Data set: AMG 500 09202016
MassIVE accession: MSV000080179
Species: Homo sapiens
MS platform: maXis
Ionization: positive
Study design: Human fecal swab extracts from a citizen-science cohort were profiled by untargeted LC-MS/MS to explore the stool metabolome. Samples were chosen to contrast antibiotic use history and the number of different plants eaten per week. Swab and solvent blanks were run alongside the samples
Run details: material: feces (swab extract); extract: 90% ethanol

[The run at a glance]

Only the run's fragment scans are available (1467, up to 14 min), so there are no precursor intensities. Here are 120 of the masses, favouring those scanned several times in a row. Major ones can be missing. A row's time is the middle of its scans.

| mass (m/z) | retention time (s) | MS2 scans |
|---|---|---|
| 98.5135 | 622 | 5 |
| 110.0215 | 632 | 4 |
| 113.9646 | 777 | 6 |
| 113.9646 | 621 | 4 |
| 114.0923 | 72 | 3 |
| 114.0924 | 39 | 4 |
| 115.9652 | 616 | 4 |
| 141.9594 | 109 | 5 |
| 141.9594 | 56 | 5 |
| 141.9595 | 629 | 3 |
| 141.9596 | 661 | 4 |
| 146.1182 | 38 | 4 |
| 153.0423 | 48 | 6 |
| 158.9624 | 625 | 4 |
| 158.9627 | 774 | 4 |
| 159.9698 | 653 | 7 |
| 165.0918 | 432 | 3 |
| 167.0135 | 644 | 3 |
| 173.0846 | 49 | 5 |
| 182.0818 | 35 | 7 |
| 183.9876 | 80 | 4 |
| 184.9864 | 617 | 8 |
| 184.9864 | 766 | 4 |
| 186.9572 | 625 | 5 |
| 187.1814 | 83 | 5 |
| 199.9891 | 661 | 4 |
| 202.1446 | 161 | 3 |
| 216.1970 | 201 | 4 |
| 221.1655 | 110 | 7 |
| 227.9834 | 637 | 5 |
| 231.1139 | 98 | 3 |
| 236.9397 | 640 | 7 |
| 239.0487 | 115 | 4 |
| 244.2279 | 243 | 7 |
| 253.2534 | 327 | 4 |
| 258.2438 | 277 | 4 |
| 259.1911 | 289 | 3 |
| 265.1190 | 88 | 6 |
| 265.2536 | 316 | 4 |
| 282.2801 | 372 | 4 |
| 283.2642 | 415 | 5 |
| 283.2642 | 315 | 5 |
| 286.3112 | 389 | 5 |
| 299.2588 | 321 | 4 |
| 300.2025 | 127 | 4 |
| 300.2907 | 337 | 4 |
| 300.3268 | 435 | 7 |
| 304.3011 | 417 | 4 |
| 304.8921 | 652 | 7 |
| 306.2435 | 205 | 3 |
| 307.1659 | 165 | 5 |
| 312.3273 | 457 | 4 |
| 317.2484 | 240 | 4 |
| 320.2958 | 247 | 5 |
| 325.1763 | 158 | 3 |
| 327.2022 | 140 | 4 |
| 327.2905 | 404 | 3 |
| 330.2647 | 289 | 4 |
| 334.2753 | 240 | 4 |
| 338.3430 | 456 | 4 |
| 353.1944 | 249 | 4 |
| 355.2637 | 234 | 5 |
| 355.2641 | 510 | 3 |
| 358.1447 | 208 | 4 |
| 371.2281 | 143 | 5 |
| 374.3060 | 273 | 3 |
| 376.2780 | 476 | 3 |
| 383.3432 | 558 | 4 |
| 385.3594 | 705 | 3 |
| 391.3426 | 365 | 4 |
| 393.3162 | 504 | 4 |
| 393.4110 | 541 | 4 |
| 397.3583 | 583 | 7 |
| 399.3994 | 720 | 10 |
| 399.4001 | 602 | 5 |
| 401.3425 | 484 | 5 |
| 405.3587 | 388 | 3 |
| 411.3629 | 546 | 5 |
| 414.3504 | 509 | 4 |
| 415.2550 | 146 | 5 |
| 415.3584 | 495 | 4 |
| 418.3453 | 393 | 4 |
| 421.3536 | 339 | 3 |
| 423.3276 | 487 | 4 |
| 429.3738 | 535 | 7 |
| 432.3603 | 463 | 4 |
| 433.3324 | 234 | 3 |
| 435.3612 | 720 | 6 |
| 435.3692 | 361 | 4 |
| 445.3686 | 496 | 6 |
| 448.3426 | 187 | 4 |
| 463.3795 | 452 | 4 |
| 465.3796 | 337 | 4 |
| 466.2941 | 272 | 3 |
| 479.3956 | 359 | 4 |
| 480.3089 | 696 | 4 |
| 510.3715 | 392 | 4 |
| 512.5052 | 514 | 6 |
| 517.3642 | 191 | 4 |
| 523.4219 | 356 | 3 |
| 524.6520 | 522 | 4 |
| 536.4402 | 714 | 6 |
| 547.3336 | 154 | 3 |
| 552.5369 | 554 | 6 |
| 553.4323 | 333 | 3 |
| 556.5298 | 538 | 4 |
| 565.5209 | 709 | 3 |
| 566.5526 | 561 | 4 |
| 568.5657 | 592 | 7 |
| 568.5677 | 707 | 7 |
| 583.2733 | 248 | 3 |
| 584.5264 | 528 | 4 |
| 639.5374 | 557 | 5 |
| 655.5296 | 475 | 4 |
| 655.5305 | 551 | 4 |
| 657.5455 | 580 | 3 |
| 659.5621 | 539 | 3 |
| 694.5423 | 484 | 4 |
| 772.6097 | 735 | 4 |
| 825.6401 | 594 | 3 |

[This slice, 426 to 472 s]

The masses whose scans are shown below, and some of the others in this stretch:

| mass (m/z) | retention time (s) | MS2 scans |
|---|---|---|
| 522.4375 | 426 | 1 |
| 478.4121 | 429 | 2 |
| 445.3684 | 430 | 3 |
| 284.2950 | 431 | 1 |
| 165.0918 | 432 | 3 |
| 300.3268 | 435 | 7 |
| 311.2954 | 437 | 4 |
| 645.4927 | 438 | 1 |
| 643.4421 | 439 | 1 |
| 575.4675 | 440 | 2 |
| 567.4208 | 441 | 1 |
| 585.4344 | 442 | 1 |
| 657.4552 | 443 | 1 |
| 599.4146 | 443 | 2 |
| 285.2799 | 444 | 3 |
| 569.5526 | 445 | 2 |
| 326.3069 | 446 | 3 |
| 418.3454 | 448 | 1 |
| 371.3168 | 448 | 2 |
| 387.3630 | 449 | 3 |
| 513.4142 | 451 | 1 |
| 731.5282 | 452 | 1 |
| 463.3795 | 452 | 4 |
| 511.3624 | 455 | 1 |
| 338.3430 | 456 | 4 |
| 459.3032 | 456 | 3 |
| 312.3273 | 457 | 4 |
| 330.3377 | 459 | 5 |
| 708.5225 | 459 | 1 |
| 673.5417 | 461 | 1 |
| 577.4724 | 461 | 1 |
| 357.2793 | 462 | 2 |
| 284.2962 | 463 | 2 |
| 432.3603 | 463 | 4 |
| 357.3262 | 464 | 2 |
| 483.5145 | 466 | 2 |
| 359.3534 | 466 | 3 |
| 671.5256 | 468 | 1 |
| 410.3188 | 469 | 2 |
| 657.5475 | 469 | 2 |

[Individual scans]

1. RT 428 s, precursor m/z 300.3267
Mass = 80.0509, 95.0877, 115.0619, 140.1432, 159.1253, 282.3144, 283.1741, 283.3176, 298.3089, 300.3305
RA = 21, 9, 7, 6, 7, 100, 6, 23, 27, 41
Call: Tentative composition C19H42NO+.

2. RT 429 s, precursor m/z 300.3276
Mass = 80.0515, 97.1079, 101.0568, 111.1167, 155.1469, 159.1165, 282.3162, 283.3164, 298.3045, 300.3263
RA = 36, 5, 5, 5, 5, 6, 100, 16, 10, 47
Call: Tentative composition C19H42NO+. A better scan would help confirm this.

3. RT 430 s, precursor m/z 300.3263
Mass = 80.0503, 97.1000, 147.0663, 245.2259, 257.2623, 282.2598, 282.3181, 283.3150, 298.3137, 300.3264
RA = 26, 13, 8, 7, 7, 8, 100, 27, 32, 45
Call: Tentative composition C19H42NO+.

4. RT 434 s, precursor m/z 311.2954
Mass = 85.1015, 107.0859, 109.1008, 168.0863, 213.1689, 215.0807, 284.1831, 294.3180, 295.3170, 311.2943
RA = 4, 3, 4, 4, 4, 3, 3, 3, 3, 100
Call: Tentative composition C20H39O2+.

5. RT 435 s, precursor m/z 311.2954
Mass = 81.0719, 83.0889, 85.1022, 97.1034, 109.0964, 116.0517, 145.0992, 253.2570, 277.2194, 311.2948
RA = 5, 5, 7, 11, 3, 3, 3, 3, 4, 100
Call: Ion C20H39O2+, likely [M+H]+ of C20H38O2; structure open.

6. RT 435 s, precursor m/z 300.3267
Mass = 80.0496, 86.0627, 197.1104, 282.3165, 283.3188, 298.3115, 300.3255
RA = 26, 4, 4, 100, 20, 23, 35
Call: Losses from the precursor: H2O to 282.3165. Tentative composition C19H42NO+. A better scan would help confirm this.

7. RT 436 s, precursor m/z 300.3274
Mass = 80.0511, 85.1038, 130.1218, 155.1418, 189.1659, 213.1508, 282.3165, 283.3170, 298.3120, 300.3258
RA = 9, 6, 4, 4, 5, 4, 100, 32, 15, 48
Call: Tentative composition C19H42NO+. A better scan would help confirm this.

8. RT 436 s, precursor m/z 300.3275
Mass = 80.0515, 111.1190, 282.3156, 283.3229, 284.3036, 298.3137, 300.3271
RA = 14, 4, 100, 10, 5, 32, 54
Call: Tentative composition C19H42NO+. A better scan would help confirm this.

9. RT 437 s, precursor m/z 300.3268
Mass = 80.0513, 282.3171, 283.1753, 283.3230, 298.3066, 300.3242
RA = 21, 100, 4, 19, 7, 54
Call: Losses from the precursor: H2O to 282.3171. Candidate ion formulas, none certain: C19H42NO+, score 0.68. Top candidate: [M+H]+ of C19H41NO. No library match.

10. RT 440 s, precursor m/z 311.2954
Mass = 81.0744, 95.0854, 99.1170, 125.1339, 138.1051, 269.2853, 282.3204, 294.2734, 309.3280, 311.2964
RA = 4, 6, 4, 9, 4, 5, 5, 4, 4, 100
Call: Losses from the precursor: C2H2O to 269.2853. Ion formula C20H39O2+; adduct and structure open.

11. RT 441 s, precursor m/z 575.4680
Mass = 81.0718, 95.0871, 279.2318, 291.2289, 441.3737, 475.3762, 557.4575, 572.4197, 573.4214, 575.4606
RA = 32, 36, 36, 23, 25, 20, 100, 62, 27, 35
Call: Losses from the precursor: H2O to 557.4575. Fragment formulas: 557.4575 C36H61O4+, 441.3737 C30H49O2+. Tentative composition C36H63O5+.

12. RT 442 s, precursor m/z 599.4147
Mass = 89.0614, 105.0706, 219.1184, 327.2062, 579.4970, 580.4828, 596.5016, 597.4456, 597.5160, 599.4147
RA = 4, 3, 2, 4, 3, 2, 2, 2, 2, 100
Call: Small ions: 105.0706 C8H9+. No confident formula. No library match.

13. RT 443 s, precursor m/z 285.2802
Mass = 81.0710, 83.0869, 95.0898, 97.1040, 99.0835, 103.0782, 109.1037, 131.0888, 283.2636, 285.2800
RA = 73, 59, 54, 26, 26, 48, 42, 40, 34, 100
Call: Assigned ions: 83.0869 C6H11+, 81.0710 C6H9+. Ion formula C18H37O2+; adduct and structure open.

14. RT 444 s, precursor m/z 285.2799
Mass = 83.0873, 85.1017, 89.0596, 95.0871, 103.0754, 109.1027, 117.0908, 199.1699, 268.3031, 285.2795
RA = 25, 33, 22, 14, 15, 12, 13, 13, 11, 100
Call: Fragment formulas: 117.0908 C6H13O2+, 103.0754 C5H11O2+, 85.1017 C6H13+. Ion formula C18H37O2+; adduct and structure open. Class: Fatty Acyls.

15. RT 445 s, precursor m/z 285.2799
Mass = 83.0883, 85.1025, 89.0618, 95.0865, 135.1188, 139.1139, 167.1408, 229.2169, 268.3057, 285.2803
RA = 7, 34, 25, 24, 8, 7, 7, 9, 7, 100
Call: Losses from the precursor: C4H8 to 229.2169. Ion formula C18H37O2+; adduct and structure open.

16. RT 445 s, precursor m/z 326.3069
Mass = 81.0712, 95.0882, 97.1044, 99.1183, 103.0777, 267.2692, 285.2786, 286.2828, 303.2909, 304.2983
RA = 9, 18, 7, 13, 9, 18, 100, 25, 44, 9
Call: Tentative composition C20H40NO2+. A better scan would help confirm this.

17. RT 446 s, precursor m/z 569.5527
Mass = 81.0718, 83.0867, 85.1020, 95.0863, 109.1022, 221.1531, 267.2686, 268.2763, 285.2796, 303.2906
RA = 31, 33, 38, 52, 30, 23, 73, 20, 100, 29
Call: Assigned product ions: 285.2796 C18H37O2+, 267.2686 C18H35O+, 95.0863 C7H11+. Ion formula C36H73O4+; adduct and structure open.

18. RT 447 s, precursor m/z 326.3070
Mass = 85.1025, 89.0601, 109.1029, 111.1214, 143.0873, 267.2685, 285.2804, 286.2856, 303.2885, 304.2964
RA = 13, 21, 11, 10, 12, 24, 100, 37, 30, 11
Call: Fragments: 285.2804 C18H37O2+, 267.2685 C18H35O+. Ion formula C20H40NO2+; adduct and structure open.

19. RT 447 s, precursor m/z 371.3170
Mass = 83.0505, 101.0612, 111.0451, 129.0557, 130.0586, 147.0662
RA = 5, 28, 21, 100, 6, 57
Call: Neutral formula C22H42O4 ([M+H]+); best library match Di(2-ethylhexyl) adipate, SMILES CCCCC(CC)COC(=O)CCCCC(=O)OCC(CC)CCCC. (Fatty Acyls)

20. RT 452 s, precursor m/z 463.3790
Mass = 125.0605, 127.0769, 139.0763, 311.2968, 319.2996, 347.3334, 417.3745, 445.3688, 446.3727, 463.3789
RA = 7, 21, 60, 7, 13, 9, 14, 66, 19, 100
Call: Ion formula C29H51O4+; adduct and structure open.

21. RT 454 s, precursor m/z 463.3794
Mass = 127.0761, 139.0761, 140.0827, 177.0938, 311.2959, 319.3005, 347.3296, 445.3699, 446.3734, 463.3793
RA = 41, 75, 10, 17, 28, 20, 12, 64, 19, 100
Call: Fragments: 445.3699 C29H49O3+, 139.0761 C8H11O2+, 127.0761 C7H11O2+. Ion formula C29H51O4+; adduct and structure open.
Ranked candidates for C29H50O4 [M+H]+: Alpha-Tocospiro A, CC(=O)C1(O)C(C)=C(C)C(=O)C12CCC(C)(CCCC(C)CCCC(C)CCCC(C)C)O2, p=19% | CC(=O)C12OC(C)(CCCC(C)CCCC(C)CCCC(C)C)CCC1(O)C(=O)C(C)=C2C, p=5% | CC1=C(C)C2(OO)OC(C)(CCCC(C)CCCC(C)CCCC(C)C)CCC2=C(C)C1=O, p=3% | other, p=73%

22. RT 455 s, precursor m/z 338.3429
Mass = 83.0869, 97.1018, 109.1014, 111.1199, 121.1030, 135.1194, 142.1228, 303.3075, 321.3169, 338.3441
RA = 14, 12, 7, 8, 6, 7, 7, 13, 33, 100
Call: Fragments: 321.3169 C22H41O+, 303.3075 C22H39+, 97.1018 C7H13+, 83.0869 C6H11+. Ion C22H44NO+, likely [M+H]+ of C22H43NO; structure open. Class: Fatty Acyls.

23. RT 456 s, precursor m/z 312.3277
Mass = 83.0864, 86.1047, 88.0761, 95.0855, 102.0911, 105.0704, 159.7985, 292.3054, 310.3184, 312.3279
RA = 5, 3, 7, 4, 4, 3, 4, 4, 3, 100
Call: Tentative composition C20H42NO+.

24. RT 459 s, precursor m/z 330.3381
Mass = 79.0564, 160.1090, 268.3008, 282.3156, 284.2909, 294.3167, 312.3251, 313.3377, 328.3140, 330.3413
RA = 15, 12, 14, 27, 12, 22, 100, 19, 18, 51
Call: Losses from the precursor: 2 H2O to 294.3167. No confident formula. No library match.

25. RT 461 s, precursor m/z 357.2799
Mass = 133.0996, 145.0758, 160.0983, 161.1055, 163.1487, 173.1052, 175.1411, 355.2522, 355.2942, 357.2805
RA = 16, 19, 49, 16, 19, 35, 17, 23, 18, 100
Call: Small ions: 163.1487 C12H19+. No confident formula. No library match.

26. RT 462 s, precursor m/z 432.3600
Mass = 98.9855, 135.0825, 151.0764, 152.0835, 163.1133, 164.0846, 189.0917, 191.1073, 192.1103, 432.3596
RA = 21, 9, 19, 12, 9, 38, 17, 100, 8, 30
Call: Small ions: 163.1133 C11H15O+. Candidate ion formulas, none certain: C26H46N3O2+, score 0.84; C24H51NO3P+, score 0.14. Top candidate: [M+H]+ of C26H45N3O2. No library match.

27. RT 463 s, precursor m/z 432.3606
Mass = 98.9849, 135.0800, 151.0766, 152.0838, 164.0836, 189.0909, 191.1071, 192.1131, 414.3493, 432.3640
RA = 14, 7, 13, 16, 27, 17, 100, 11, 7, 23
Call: Candidate ion formulas, none certain: C24H51NO3P+, score 0.26; C26H46N3O2+, score 0.14. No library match.

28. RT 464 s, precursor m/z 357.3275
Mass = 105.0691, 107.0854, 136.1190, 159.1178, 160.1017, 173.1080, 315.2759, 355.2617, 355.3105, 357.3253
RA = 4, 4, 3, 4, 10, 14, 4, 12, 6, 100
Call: Small ions: 173.1080 C11H13N2+, 159.1178 C12H15+, 107.0854 C8H11+. No confident formula. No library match.

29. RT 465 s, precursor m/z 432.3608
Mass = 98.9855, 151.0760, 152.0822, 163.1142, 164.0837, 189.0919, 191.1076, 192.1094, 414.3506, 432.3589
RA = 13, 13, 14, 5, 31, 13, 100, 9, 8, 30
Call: Small ions: 152.0822 C7H10N3O+. Candidate ion formulas, none certain: C24H51NO3P+, score 0.20. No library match.

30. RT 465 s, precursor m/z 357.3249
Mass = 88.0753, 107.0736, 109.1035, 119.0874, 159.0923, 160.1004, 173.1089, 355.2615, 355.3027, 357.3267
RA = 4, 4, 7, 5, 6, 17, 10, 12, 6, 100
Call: Tentative composition C24H41N2+. A better scan would help confirm this.

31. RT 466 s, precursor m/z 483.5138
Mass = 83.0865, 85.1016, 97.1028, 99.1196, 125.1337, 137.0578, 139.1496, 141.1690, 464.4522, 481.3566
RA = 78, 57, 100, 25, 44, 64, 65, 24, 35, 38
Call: Assigned product ions: 139.1496 C10H19+, 125.1337 C9H17+, 85.1016 C6H13+, 83.0865 C6H11+. Tentative composition C32H67O2+. Some main peaks are unassigned, so the spectrum may be mixed.

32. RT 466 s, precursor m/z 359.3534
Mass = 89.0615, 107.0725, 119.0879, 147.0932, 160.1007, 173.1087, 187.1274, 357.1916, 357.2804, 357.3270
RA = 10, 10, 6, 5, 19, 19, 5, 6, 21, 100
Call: Ion formula C22H47O3+; adduct and structure open. A better scan would help confirm this. Some main peaks are unassigned, so the spectrum may be mixed.

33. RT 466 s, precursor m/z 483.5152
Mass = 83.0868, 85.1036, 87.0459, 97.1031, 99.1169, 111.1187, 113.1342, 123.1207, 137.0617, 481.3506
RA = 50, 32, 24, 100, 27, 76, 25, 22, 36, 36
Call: Small ions: 99.1169 C7H15+, 83.0868 C6H11+. No confident formula. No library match.

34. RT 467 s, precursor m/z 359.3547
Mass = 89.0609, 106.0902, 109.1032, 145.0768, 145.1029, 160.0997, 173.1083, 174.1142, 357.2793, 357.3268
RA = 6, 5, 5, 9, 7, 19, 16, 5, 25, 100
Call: Tentative composition C22H47O3+. A better scan would help confirm this. Some main peaks are unassigned, so the spectrum may be mixed.

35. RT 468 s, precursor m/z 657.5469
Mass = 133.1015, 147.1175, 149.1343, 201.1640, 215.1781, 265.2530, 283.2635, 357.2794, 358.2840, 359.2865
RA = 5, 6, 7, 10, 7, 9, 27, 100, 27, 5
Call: Ion C42H73O5+, likely [M+H]+ of C42H72O5; structure open. Class: Steroids and steroid derivatives.

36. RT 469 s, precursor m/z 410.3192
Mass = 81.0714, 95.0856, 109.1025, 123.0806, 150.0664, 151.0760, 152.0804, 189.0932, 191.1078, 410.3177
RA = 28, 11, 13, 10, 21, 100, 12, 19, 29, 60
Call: Small ions: 109.1025 C8H13+, 95.0856 C7H11+. No confident formula. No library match.

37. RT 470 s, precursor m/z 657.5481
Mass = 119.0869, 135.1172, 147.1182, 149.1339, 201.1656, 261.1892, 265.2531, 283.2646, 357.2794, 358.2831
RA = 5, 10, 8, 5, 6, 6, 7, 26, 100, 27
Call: Ion C42H73O5+, likely [M+H]+ of C42H72O5; structure open. Class: Steroids and steroid derivatives.

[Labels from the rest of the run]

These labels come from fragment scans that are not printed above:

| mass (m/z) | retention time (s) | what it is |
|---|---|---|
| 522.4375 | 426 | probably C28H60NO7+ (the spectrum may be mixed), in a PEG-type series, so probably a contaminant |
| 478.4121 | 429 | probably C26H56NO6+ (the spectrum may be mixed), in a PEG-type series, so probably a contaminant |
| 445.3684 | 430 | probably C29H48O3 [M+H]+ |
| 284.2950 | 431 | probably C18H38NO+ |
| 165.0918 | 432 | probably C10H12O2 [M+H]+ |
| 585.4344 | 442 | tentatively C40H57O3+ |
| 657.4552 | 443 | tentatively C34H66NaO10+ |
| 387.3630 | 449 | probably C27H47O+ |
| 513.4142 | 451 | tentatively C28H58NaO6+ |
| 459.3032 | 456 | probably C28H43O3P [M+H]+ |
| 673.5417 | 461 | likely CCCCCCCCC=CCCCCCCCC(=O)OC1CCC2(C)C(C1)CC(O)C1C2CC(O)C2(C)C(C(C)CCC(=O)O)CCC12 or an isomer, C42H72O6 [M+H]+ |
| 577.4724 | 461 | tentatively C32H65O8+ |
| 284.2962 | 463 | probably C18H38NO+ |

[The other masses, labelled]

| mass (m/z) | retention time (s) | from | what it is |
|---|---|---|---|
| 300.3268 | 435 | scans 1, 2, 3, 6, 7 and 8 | tentatively C19H42NO+ |
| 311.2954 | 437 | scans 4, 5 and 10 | probably C20H38O2 [M+H]+ |
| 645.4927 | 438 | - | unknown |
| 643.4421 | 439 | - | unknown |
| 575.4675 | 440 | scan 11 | tentatively C36H63O5+ |
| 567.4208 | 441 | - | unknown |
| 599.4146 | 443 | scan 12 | unknown |
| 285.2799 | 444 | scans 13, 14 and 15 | probably C18H37O2+ |
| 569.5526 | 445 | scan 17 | C36H73O4+ |
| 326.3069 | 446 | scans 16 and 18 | tentatively C20H40NO2+ |
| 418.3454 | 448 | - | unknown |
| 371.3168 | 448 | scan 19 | putatively Di(2-ethylhexyl) adipate, C22H42O4 [M+H]+, usually a lab contaminant |
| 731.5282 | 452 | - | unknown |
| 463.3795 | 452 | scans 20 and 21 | C29H51O4+ |
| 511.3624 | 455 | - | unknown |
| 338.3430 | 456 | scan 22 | probably C22H43NO [M+H]+ |
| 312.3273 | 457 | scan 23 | tentatively C20H42NO+ |
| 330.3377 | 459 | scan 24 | unknown |
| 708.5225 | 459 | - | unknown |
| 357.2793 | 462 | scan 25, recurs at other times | unknown (perhaps background, or a peak's tail) |
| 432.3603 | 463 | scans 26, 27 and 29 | unknown |
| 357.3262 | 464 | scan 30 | tentatively C24H41N2+ |
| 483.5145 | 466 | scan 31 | tentatively C32H67O2+ (the spectrum may be mixed) |
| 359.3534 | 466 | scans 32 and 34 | probably C22H47O3+ (the spectrum may be mixed) |
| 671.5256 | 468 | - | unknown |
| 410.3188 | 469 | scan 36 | unknown |
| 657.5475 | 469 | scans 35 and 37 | probably C42H72O5 [M+H]+ |